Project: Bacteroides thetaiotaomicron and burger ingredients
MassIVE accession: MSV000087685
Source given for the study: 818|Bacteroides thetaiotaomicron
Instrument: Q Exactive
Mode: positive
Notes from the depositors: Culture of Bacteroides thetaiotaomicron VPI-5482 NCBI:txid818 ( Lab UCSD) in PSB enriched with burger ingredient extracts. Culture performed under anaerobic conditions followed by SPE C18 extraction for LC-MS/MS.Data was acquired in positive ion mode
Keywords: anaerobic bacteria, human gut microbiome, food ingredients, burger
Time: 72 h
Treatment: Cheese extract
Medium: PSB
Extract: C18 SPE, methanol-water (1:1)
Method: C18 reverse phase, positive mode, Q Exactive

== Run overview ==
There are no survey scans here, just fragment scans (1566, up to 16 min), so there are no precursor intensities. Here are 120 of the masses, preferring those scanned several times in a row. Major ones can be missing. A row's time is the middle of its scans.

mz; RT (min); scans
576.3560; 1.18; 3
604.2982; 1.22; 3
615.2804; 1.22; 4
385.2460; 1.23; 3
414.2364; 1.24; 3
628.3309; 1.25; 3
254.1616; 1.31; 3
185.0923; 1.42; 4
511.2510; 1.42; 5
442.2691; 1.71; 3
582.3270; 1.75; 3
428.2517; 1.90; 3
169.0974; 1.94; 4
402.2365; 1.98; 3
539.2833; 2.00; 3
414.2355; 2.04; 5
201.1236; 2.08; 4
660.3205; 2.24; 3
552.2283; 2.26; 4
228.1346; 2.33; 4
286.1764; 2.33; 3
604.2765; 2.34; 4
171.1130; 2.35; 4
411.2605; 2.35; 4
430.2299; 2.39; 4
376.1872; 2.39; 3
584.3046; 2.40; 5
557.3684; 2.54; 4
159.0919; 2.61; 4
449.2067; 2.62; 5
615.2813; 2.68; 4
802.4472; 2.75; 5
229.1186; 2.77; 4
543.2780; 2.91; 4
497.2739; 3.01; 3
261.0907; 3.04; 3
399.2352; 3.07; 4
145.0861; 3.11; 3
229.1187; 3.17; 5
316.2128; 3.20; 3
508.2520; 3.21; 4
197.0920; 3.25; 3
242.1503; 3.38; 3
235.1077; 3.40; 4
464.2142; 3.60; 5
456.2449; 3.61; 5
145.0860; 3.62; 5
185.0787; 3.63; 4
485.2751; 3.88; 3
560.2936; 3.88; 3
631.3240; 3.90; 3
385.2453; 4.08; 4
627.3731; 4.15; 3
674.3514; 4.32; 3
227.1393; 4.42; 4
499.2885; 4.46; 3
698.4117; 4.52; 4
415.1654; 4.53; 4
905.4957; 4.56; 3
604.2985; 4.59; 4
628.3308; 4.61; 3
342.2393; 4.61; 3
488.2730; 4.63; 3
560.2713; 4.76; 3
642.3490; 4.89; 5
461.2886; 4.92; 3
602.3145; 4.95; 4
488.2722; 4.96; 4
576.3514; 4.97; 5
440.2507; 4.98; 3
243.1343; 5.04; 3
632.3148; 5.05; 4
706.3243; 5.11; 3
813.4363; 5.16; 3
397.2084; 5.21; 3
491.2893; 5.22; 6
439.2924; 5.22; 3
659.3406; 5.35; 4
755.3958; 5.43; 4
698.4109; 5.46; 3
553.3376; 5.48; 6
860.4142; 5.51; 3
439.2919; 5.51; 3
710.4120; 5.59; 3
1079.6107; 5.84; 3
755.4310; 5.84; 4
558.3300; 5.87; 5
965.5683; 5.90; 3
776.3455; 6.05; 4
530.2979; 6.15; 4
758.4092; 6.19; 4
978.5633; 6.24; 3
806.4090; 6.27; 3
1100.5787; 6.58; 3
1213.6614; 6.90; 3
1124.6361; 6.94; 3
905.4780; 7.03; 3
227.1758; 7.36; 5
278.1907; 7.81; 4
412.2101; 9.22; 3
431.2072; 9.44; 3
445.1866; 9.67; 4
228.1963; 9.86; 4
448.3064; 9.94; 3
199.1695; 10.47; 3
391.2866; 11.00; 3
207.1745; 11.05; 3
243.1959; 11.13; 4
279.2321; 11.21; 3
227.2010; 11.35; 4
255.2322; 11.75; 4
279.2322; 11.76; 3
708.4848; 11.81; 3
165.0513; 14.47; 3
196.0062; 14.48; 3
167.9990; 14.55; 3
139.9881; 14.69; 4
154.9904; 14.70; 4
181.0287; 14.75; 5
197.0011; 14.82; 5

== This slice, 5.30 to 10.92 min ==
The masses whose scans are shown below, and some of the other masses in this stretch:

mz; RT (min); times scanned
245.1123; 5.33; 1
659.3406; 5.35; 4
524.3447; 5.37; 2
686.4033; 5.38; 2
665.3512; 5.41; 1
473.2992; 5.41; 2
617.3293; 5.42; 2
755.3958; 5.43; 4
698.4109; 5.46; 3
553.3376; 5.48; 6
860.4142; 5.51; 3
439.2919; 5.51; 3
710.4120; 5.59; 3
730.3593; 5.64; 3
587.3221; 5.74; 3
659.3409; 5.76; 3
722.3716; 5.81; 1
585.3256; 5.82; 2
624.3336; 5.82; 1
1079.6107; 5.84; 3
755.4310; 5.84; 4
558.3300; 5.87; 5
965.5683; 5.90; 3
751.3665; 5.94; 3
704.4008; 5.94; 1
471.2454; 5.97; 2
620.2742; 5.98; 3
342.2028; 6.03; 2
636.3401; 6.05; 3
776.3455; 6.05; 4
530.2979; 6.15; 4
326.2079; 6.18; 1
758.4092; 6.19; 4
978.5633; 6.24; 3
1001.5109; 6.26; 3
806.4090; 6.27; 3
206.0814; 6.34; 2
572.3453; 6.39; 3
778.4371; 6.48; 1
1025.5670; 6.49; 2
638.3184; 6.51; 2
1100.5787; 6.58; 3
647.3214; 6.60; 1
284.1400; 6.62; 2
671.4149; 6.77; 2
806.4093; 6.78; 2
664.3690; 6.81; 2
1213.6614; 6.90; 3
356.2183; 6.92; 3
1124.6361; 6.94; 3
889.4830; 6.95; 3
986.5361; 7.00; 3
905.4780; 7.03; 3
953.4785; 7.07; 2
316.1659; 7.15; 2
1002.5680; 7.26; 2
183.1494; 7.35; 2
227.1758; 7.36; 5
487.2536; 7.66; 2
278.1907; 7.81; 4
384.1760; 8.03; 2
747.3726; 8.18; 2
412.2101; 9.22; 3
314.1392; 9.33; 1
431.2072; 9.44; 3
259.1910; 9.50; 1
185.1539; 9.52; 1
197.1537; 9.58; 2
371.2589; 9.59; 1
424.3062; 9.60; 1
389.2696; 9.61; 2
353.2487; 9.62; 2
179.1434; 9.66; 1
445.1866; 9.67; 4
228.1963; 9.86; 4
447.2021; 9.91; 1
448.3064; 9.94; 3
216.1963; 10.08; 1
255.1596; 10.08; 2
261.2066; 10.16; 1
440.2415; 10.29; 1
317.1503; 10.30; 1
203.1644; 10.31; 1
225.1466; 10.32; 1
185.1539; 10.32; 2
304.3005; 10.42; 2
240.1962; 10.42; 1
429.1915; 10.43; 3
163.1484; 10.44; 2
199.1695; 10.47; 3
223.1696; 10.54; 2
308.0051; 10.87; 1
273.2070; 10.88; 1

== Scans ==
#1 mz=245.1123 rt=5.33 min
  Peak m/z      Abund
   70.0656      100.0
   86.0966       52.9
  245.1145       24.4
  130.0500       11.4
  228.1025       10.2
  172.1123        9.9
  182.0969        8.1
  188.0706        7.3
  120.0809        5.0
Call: C10H17N2O5+; most likely C10H16N2O5 as [M+H]+. No structure assigned.
Possible structures for C10H16N2O5 [M+H]+ (probability): Prolylglutamic acid, O=C(O)CCC(NC(=O)C1CCCN1)C(=O)O (0.52); none of these (0.48)
Peak assignments: 245.1145 C10H17N2O5+ precursor; 130.0500 C5H8NO3+; 120.0809 C8H10N+; 86.0966 C5H12N+; 70.0656 C4H8N+

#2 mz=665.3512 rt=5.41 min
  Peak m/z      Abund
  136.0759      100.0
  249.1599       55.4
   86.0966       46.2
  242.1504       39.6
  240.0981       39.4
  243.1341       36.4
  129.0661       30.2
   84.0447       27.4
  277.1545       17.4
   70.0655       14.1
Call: C31H49N6O10+; most likely C31H48N6O10 as [M+H]+. No structure assigned.
Peak assignments: 277.1545 C15H21N2O3+; 249.1599 C14H21N2O2+; 243.1341 C11H19N2O4+; 242.1504 C11H20N3O3+; 240.0981 C10H14N3O4+; 136.0759 C8H10NO+; 129.0661 C5H9N2O2+; 86.0966 C5H12N+; 84.0447 C4H6NO+; 70.0655 C4H8N+

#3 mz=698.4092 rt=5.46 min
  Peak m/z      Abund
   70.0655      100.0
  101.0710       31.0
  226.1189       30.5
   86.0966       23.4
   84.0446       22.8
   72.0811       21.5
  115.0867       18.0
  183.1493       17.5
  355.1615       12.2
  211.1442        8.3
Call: C32H56N7O10+; most likely C32H55N7O10 as [M+H]+. No structure assigned.
Peak assignments: 226.1189 C10H16N3O3+; 211.1442 C11H19N2O2+; 183.1493 C10H19N2O+; 115.0867 C5H11N2O+; 101.0710 C4H9N2O+; 86.0966 C5H12N+; 84.0446 C4H6NO+; 72.0811 C4H10N+; 70.0655 C4H8N+

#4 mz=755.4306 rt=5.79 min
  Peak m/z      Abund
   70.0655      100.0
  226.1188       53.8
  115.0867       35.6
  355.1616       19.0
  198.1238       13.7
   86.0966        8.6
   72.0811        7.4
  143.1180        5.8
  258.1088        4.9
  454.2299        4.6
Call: C34H59N8O11+; most likely C34H58N8O11 as [M+H]+. No structure assigned.
Peak assignments: 258.1088 C10H16N3O5+; 226.1188 C10H16N3O3+; 198.1238 C9H16N3O2+; 143.1180 C7H15N2O+; 115.0867 C5H11N2O+; 86.0966 C5H12N+; 72.0811 C4H10N+; 70.0655 C4H8N+

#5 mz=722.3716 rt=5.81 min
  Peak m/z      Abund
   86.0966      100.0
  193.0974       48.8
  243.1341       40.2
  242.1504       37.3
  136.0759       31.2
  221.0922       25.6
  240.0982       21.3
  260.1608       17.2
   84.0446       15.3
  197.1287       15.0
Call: Composition C33H52N7O11+; not identified further. Class: Carboxylic acids and derivatives.
Peak assignments: 260.1608 C11H22N3O4+; 243.1341 C11H19N2O4+; 242.1504 C11H20N3O3+; 240.0982 C10H14N3O4+; 221.0922 C11H13N2O3+; 197.1287 C10H17N2O2+; 193.0974 C10H13N2O2+; 136.0759 C8H10NO+; 86.0966 C5H12N+; 84.0446 C4H6NO+

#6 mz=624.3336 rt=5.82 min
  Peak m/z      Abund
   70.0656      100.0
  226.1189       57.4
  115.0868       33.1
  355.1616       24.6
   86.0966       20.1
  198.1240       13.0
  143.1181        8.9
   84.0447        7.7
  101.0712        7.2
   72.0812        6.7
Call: C28H46N7O9+; most likely C28H45N7O9 as [M+H]+. No structure assigned. Class: Carboxylic acids and derivatives.
Possible structures for C28H45N7O9 [M+H]+ (probability): CCC(C)C1NC(=O)CNC(=O)C(C(C)C)NC(=O)C(CCC(=O)O)NC(=O)C(CCC(N)=O)NC(=O)C2CCCN2C1=O (in silico) (0.12); none of these (0.88)
Peak assignments: 355.1616 C15H23N4O6+; 226.1189 C10H16N3O3+; 198.1240 C9H16N3O2+; 143.1181 C7H15N2O+; 115.0868 C5H11N2O+; 101.0712 C4H9N2O+; 86.0966 C5H12N+; 84.0447 C4H6NO+; 72.0812 C4H10N+; 70.0656 C4H8N+

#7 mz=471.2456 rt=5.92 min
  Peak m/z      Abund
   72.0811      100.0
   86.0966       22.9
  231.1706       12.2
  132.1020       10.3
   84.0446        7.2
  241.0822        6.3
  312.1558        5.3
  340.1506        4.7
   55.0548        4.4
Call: Composition C21H35N4O8+; not identified further.
Peak assignments: 340.1506 C15H22N3O6+; 312.1558 C14H22N3O5+; 241.0822 C10H13N2O5+; 231.1706 C11H23N2O3+; 132.1020 C6H14NO2+; 86.0966 C5H12N+; 84.0446 C4H6NO+; 72.0811 C4H10N+; 55.0548 C4H7+

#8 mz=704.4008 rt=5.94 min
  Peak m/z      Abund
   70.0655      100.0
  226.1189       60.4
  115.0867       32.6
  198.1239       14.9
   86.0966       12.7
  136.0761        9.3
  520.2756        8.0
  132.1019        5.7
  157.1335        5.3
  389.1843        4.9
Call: C34H54N7O9+; most likely C34H53N7O9 as [M+H]+. No structure assigned.
Peak assignments: 520.2756 C25H38N5O7+; 226.1189 C10H16N3O3+; 198.1239 C9H16N3O2+; 157.1335 C8H17N2O+; 136.0761 C8H10NO+; 132.1019 C6H14NO2+; 115.0867 C5H11N2O+; 86.0966 C5H12N+; 70.0655 C4H8N+

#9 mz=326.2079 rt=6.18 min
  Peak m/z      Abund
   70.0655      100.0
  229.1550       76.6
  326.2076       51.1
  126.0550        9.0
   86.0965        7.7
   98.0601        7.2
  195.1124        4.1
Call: Composition C16H28N3O4+; not identified further.
Peak assignments: 326.2076 C16H28N3O4+ precursor; 229.1550 C11H21N2O3+; 195.1124 C10H15N2O2+; 126.0550 C6H8NO2+; 98.0601 C5H8NO+; 86.0965 C5H12N+; 70.0655 C4H8N+

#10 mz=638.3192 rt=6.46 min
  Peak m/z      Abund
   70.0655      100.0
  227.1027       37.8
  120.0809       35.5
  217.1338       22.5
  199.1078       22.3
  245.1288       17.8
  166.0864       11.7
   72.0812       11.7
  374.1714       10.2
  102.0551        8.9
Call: C33H44N5O8+; most likely C33H43N5O8 as [M+H]+. No structure assigned.
Possible structures for C33H43N5O8 [M+H]+ (probability): CC(C)C(NC(=O)C(CCC(=O)O)NC(=O)C1CCCN1C(=O)C(N)Cc1ccccc1)C(=O)NC(Cc1ccccc1)C(=O)O (in silico) (0.19); none of these (0.81)
Peak assignments: 374.1714 C19H24N3O5+; 245.1288 C14H17N2O2+; 227.1027 C10H15N2O4+; 217.1338 C13H17N2O+; 199.1078 C9H15N2O3+; 166.0864 C9H12NO2+; 120.0809 C8H10N+; 102.0551 C4H8NO2+; 72.0812 C4H10N+; 70.0655 C4H8N+

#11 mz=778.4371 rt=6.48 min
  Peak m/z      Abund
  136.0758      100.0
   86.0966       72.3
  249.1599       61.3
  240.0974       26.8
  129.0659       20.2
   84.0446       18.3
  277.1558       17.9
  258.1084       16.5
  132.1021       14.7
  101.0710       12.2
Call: Composition C37H60N7O11+; not identified further.
Peak assignments: 277.1558 C15H21N2O3+; 258.1084 C10H16N3O5+; 249.1599 C14H21N2O2+; 240.0974 C10H14N3O4+; 136.0758 C8H10NO+; 132.1021 C6H14NO2+; 129.0659 C5H9N2O2+; 101.0710 C4H9N2O+; 86.0966 C5H12N+; 84.0446 C4H6NO+

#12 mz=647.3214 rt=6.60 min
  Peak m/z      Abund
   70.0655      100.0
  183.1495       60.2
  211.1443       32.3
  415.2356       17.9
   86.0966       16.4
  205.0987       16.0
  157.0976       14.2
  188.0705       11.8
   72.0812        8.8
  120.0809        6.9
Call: C31H47N6O7S+; most likely C31H46N6O7S as [M+H]+. No structure assigned.
Peak assignments: 211.1443 C11H19N2O2+; 188.0705 C11H10NO2+; 183.1495 C10H19N2O+; 157.0976 C7H13N2O2+; 120.0809 C8H10N+; 86.0966 C5H12N+; 72.0812 C4H10N+; 70.0655 C4H8N+

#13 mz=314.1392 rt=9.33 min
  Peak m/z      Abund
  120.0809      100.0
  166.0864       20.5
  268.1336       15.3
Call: C18H20NO4+; most likely C18H19NO4 as [M+H]+. No structure assigned. Class: Carboxylic acids and derivatives.
Possible structures for C18H19NO4 [M+H]+ (probability): O=C(NC(Cc1ccccc1)C(=O)O)C(O)Cc1ccccc1 (in silico) (0.14); O=C(O)C(Cc1ccccc1)NC1OC(=O)C2C3C=CC(C3)C12 (0.05); none of these (0.81)
Peak assignments: 268.1336 C17H18NO2+; 166.0864 C9H12NO2+; 120.0809 C8H10N+

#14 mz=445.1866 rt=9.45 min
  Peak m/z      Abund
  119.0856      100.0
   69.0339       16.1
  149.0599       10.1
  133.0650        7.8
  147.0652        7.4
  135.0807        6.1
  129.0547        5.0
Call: Composition C24H29O8+; not identified further.
Peak assignments: 149.0599 C9H9O2+; 147.0652 C6H11O4+; 135.0807 C9H11O+; 133.0650 C9H9O+; 129.0547 C6H9O3+; 119.0856 C9H11+; 69.0339 C4H5O+

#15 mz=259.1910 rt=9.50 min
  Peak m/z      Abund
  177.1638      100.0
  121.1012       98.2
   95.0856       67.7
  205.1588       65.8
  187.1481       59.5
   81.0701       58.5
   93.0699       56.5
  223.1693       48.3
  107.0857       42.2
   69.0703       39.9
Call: C14H27O4+; most likely C14H26O4 as [M+H]+. No structure assigned.
Peak assignments: 223.1693 C14H23O2+; 205.1588 C14H21O+; 187.1481 C14H19+; 177.1638 C13H21+; 121.1012 C9H13+; 107.0857 C8H11+; 95.0856 C7H11+; 93.0699 C7H9+; 81.0701 C6H9+; 69.0703 C5H9+

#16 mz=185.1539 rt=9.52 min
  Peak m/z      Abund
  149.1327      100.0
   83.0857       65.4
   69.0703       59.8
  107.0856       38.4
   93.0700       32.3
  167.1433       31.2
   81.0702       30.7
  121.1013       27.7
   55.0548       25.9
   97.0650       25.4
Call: Composition C11H21O2+; not identified further.
Peak assignments: 167.1433 C11H19O+; 149.1327 C11H17+; 121.1013 C9H13+; 107.0856 C8H11+; 97.0650 C6H9O+; 93.0700 C7H9+; 83.0857 C6H11+; 81.0702 C6H9+; 69.0703 C5H9+; 55.0548 C4H7+

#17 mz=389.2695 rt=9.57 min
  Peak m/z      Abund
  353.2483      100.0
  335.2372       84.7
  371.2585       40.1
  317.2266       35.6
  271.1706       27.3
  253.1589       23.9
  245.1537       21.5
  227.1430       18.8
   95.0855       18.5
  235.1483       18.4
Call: Composition C24H37O4+; not identified further. Class: Steroids and steroid derivatives.
Peak assignments: 371.2585 C24H35O3+; 353.2483 C24H33O2+; 335.2372 C24H31O+; 317.2266 C24H29+; 271.1706 C18H23O2+; 245.1537 C16H21O2+; 227.1430 C16H19O+; 95.0855 C7H11+

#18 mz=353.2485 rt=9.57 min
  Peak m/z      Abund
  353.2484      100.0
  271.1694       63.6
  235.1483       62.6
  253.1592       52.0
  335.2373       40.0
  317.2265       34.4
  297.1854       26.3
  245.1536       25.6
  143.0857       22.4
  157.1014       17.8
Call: Composition C24H33O2+; not identified further. Class: Steroids and steroid derivatives.
Peak assignments: 353.2484 C24H33O2+ precursor; 335.2373 C24H31O+; 317.2265 C24H29+; 297.1854 C20H25O2+; 271.1694 C18H23O2+; 253.1592 C18H21O+; 245.1536 C16H21O2+; 235.1483 C18H19+; 157.1014 C12H13+; 143.0857 C11H11+

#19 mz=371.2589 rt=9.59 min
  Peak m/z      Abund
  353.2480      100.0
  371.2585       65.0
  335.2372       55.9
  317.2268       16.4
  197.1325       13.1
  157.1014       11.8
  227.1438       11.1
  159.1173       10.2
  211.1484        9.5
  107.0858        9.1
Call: Composition C24H35O3+; not identified further.
Peak assignments: 371.2585 C24H35O3+ precursor; 353.2480 C24H33O2+; 335.2372 C24H31O+; 317.2268 C24H29+; 227.1438 C16H19O+; 211.1484 C16H19+; 197.1325 C15H17+; 159.1173 C12H15+; 157.1014 C12H13+; 107.0858 C8H11+

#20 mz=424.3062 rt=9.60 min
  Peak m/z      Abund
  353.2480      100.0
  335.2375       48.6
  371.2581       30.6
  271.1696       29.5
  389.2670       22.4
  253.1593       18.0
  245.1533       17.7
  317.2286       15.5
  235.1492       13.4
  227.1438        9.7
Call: [M+NH4]+ of C24H38O5; best candidate, uncertain: 7-Ketodeoxycholic acid, CC(CCC(=O)O)C1CCC2C3C(=O)CC4CC(O)CCC4(C)C3CC(O)C12C. Class: Steroids and steroid derivatives.
Possible structures for C24H38O5 [M+NH4]+ (probability): 7-Ketodeoxycholic acid, CC(CCC(=O)O)C1CCC2C3C(=O)CC4CC(O)CCC4(C)C3CC(O)C12C (0.65); none of these (0.35)
Peak assignments: 371.2581 C24H35O3+; 353.2480 C24H33O2+; 335.2375 C24H31O+; 227.1438 C16H19O+

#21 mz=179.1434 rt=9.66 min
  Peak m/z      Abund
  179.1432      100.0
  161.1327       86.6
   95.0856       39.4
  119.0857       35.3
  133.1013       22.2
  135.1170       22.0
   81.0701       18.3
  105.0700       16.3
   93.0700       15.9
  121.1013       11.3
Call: Composition C12H19O+; not identified further.
Peak assignments: 179.1432 C12H19O+ precursor; 161.1327 C12H17+; 135.1170 C10H15+; 133.1013 C10H13+; 121.1013 C9H13+; 119.0857 C9H11+; 105.0700 C8H9+; 95.0856 C7H11+; 93.0700 C7H9+; 81.0701 C6H9+

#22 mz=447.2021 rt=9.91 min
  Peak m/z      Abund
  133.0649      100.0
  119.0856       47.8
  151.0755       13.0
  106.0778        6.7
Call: C24H31O8+; most likely C24H30O8 as [M+H]+. No structure assigned.
Possible structures for C24H30O8 [M+H]+ (probability): COc1ccc(C2OC3COC(c4ccc(C)c(C)c4)OC3C(C(O)CO)O2)cc1OC (0.13); COc1ccc(C2OCC3OC(c4ccc(C)c(C)c4)OC(C(O)CO)C3O2)cc1OC (0.09); none of these (0.78)
Peak assignments: 151.0755 C9H11O2+; 133.0649 C9H9O+; 119.0856 C9H11+

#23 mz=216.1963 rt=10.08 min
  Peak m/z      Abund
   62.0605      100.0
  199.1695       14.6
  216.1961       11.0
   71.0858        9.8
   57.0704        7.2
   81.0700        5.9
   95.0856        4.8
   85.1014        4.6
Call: Composition C12H26NO2+; not identified further.
Peak assignments: 216.1961 C12H26NO2+ precursor; 199.1695 C12H23O2+; 95.0856 C7H11+; 85.1014 C6H13+; 81.0700 C6H9+; 71.0858 C5H11+; 62.0605 C2H8NO+; 57.0704 C4H9+

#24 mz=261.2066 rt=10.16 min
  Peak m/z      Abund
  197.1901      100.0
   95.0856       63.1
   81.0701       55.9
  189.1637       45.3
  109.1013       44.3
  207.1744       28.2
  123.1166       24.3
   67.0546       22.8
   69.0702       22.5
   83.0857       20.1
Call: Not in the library, but it fragments like Brassylic acid (O=C(O)CCCCCCCCCCCC(=O)O) offset by +16.0313 = +CH4. 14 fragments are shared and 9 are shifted. Ion C14H29O4+, neutral C14H28O4. The formula is firmer than the structure.
Peak assignments: 207.1744 C14H23O+; 197.1901 C13H25O+; 189.1637 C14H21+; 123.1166 C9H15+; 109.1013 C8H13+; 95.0856 C7H11+; 83.0857 C6H11+; 81.0701 C6H9+; 69.0702 C5H9+; 67.0546 C5H7+

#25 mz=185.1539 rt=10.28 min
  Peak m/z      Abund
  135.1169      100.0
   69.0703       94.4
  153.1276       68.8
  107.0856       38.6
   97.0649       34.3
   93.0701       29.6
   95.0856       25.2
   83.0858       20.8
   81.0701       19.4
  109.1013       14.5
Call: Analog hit: 10-Hydroxydecanoic acid | O=C(O)CCCCCCCCCO | [M+H-H2O]+ | delta +14.0157 | +CH2. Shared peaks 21, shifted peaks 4. Ion formula C11H21O2+. Most simply one more CH2 (methylated form or homolog), position undetermined.
Peak assignments: 153.1276 C10H17O+; 135.1169 C10H15+; 109.1013 C8H13+; 107.0856 C8H11+; 97.0649 C6H9O+; 95.0856 C7H11+; 93.0701 C7H9+; 83.0858 C6H11+; 81.0701 C6H9+; 69.0703 C5H9+

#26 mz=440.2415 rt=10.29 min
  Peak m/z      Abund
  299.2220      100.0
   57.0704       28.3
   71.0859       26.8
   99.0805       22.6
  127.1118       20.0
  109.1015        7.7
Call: Composition C19H39NO8P+; not identified further.
Peak assignments: 299.2220 C17H31O4+; 127.1118 C8H15O+; 109.1015 C8H13+; 99.0805 C6H11O+; 71.0859 C5H11+; 57.0704 C4H9+

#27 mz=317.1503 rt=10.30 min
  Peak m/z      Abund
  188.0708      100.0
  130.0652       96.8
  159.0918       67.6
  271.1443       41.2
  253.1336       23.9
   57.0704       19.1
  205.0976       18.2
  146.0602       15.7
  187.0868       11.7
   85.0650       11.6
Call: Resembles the [M+H]+ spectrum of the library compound (CCC(=O)NC(Cc1c[nH]c2ccccc12)C(=O)O, m/z 261.1234); the precursor differs by +C3H4O. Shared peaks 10, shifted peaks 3. Ion C17H21N2O4+, neutral C17H20N2O4. The formula is firmer than the structure.
Peak assignments: 271.1443 C16H19N2O2+; 253.1336 C16H17N2O+; 205.0976 C11H13N2O2+; 188.0708 C11H10NO2+; 187.0868 C11H11N2O+; 159.0918 C10H11N2+; 146.0602 C9H8NO+; 130.0652 C9H8N+

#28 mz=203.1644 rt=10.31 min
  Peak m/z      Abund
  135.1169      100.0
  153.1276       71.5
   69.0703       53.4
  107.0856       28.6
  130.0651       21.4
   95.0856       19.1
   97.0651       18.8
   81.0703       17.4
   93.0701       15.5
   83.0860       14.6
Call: C11H23O3+; most likely C11H22O3 as [M+H]+. No structure assigned.
Possible structures for C11H22O3 [M+H]+ (probability): methyl 10-hydroxydecanoate, COC(=O)CCCCCCCCCO (0.11); none of these (0.89)
Peak assignments: 153.1276 C10H17O+; 135.1169 C10H15+; 107.0856 C8H11+; 97.0651 C6H9O+; 95.0856 C7H11+; 93.0701 C7H9+; 83.0860 C6H11+; 81.0703 C6H9+; 69.0703 C5H9+

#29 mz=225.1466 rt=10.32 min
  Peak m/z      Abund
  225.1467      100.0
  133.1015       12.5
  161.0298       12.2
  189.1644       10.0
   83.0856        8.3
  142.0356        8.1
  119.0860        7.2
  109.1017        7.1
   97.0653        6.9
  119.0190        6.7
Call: Appears at about the same time as scan 28, and the two masses fit one molecule, C11H22O3, as [M+H]+ there and [M+Na]+ here. That would make the ion C11H22NaO3+.
Peak assignments: 225.1467 C11H22NaO3+ precursor; 133.1015 C10H13+; 119.0860 C9H11+; 109.1017 C8H13+; 97.0653 C6H9O+; 83.0856 C6H11+

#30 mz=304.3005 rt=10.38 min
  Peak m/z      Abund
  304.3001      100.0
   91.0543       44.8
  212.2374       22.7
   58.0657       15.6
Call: Composition C21H38N+; not identified further.
Peak assignments: 304.3001 C21H38N+ precursor; 212.2374 C14H30N+; 91.0543 C7H7+; 58.0657 C3H8N+

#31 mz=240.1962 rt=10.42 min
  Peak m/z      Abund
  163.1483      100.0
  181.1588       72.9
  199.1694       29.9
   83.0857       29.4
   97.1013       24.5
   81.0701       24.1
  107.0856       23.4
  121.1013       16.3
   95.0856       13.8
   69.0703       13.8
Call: Best ion formula, uncertain: C14H26NO2+.
Peak assignments: 199.1694 C12H23O2+; 181.1588 C12H21O+; 163.1483 C12H19+; 121.1013 C9H13+; 107.0856 C8H11+; 97.1013 C7H13+; 95.0856 C7H11+; 83.0857 C6H11+; 81.0701 C6H9+; 69.0703 C5H9+

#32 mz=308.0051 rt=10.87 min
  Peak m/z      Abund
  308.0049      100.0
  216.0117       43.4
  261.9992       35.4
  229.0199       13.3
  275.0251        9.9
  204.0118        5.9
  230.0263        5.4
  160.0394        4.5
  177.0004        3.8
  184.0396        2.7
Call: C13H10NO4S2+; most likely C13H9NO4S2 as [M+H]+. No structure assigned.
Peak assignments: 308.0049 C13H10NO4S2+ precursor; 275.0251 C13H9NO4S+•; 261.9992 C12H8NO2S2+; 230.0263 C12H8NO2S+; 229.0199 C12H7NO2S+•; 216.0117 C11H6NO2S+; 204.0118 C10H6NO2S+; 184.0396 C11H6NO2+; 177.0004 C9H5O2S+; 160.0394 C9H6NO2+

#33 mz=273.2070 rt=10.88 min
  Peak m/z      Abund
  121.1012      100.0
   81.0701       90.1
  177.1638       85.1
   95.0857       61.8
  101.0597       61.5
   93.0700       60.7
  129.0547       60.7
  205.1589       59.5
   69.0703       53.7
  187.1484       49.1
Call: Ion C15H29O4+; neutral C15H28O4, RDBE 2; structure open.
Peak assignments: 205.1589 C14H21O+; 187.1484 C14H19+; 177.1638 C13H21+; 129.0547 C6H9O3+; 121.1012 C9H13+; 101.0597 C5H9O2+; 95.0857 C7H11+; 93.0700 C7H9+; 81.0701 C6H9+; 69.0703 C5H9+

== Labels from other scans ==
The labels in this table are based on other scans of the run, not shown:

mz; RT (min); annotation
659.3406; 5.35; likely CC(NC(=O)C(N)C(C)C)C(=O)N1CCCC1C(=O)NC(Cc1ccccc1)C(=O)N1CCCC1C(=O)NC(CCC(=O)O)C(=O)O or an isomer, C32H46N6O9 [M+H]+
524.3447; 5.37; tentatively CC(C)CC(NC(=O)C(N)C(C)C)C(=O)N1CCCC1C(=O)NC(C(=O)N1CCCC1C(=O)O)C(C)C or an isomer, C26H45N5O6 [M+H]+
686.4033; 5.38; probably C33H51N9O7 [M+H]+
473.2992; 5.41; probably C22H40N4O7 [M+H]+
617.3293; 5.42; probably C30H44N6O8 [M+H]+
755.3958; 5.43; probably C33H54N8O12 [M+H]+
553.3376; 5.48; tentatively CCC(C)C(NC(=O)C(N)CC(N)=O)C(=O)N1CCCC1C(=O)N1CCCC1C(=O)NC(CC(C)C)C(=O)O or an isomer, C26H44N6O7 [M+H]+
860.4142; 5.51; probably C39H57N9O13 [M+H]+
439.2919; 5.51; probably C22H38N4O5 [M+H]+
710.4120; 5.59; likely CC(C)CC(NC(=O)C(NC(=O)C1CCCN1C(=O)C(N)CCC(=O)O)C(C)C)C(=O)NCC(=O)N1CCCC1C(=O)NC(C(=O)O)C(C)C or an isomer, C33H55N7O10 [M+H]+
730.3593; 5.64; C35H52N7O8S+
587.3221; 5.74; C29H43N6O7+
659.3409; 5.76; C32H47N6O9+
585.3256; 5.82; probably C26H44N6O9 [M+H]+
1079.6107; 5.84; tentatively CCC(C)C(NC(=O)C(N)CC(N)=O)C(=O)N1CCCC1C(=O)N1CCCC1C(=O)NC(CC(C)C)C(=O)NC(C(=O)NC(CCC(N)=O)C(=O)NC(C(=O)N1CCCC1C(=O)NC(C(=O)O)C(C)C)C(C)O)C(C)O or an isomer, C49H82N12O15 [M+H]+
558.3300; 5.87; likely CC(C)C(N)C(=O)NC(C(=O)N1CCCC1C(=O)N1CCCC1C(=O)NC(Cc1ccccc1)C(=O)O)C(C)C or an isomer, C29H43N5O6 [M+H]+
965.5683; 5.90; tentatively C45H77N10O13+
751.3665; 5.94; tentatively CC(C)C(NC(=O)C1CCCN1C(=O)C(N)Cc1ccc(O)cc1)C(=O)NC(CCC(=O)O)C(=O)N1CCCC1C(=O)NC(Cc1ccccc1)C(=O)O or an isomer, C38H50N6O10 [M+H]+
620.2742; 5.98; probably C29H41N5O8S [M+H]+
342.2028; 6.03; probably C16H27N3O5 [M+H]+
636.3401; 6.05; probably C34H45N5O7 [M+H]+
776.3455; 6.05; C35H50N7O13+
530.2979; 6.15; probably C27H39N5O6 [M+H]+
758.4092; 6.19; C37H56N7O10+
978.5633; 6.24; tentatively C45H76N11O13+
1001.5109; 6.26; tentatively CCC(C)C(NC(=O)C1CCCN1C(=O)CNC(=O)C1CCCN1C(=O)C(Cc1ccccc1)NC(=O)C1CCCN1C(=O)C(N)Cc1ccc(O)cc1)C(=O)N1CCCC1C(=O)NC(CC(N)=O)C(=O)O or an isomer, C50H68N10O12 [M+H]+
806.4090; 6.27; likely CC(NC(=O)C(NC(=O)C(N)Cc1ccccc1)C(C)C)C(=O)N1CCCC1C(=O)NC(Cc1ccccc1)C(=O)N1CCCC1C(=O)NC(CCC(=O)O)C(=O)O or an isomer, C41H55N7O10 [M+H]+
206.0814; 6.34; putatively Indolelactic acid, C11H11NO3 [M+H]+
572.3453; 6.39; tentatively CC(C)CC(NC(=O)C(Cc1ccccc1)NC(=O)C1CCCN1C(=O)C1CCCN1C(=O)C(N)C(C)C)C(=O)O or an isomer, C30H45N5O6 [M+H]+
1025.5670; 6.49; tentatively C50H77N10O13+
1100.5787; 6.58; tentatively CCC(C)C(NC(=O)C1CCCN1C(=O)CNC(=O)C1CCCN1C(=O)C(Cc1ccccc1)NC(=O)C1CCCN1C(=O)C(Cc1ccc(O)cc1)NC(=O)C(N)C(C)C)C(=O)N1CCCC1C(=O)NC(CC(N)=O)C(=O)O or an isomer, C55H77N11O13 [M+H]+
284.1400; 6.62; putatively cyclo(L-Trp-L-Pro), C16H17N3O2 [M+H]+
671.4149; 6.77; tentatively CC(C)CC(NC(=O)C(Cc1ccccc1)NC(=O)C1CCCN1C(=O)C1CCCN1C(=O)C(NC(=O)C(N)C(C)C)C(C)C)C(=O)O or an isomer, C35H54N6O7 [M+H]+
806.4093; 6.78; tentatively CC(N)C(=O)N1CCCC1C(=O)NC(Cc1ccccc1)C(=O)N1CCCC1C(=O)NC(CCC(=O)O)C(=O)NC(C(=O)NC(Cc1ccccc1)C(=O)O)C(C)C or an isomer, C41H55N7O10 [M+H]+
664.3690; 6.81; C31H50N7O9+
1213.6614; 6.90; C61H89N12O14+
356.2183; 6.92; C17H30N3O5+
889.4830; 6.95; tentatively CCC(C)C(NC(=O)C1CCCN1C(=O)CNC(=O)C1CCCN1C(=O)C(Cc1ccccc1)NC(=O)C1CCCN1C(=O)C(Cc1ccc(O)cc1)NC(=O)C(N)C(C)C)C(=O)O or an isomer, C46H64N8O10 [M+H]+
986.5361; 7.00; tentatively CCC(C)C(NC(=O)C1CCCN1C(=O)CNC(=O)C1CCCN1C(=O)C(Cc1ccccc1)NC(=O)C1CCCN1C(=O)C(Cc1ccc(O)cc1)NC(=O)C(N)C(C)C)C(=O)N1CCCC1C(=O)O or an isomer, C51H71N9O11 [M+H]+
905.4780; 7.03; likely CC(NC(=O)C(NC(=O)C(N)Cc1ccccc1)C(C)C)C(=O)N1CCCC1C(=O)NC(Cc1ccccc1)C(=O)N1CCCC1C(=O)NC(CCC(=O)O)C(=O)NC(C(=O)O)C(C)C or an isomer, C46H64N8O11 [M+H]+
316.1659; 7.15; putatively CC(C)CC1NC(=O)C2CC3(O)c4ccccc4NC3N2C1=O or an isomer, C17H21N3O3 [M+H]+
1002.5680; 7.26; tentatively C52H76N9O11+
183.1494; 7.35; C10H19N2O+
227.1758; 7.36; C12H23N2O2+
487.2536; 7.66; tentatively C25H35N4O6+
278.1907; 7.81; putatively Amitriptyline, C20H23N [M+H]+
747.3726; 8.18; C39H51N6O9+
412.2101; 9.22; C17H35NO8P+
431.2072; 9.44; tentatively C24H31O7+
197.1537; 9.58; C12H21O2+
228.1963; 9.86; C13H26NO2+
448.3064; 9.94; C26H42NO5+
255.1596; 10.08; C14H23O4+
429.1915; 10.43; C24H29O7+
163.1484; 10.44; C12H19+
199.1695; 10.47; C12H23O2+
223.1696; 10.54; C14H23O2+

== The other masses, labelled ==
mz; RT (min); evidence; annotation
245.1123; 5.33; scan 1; probably C10H16N2O5 [M+H]+
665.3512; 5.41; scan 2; probably C31H48N6O10 [M+H]+
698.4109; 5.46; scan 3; probably C32H55N7O10 [M+H]+
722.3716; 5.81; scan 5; C33H52N7O11+
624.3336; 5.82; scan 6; probably C28H45N7O9 [M+H]+
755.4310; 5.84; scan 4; probably C34H58N8O11 [M+H]+
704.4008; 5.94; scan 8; probably C34H53N7O9 [M+H]+
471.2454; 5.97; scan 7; C21H35N4O8+
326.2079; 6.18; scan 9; C16H28N3O4+
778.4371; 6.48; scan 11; C37H60N7O11+
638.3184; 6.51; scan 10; probably C33H43N5O8 [M+H]+
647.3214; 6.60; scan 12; probably C31H46N6O7S [M+H]+
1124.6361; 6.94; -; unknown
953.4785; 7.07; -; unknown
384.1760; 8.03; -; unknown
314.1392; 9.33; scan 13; probably C18H19NO4 [M+H]+
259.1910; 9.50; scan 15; probably C14H26O4 [M+H]+
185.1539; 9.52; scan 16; C11H21O2+
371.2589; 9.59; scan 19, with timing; probably [M+H-2H2O]+ of the molecule that gives 424.3062 (tentatively 7-Ketodeoxycholic acid)
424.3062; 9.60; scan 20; tentatively 7-Ketodeoxycholic acid, C24H38O5 [M+NH4]+
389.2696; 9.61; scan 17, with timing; probably [M+H-H2O]+ of the molecule that gives 424.3062 (tentatively 7-Ketodeoxycholic acid)
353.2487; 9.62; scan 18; C24H33O2+
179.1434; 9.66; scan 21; C12H19O+
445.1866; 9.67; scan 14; C24H29O8+
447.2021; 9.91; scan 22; probably C24H30O8 [M+H]+
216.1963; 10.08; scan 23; C12H26NO2+
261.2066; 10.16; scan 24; C14H29O4+
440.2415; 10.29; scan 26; C19H39NO8P+
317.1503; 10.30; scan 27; probably C17H20N2O4 [M+H]+
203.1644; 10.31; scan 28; probably C11H22O3 [M+H]+
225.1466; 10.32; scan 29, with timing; probably [M+Na]+ of the molecule that gives 203.1644 (C11H22O3)
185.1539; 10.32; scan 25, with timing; probably [M+H-H2O]+ of the molecule that gives 203.1644 (C11H22O3)
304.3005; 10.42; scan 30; C21H38N+
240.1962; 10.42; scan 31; tentatively C14H26NO2+
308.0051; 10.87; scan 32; probably C13H9NO4S2 [M+H]+
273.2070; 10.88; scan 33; C15H29O4+

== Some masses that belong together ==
- At 9.60 min, 3 masses probably come from one molecule, tentatively 7-Ketodeoxycholic acid (C24H38O5): 424.3062 [M+NH4]+, 389.2696 [M+H-H2O]+ and 371.2589 [M+H-2H2O]+.
- At 10.31 min, 3 masses probably come from one molecule, C11H22O3: 203.1644 [M+H]+, 225.1466 [M+Na]+ and 185.1539 [M+H-H2O]+.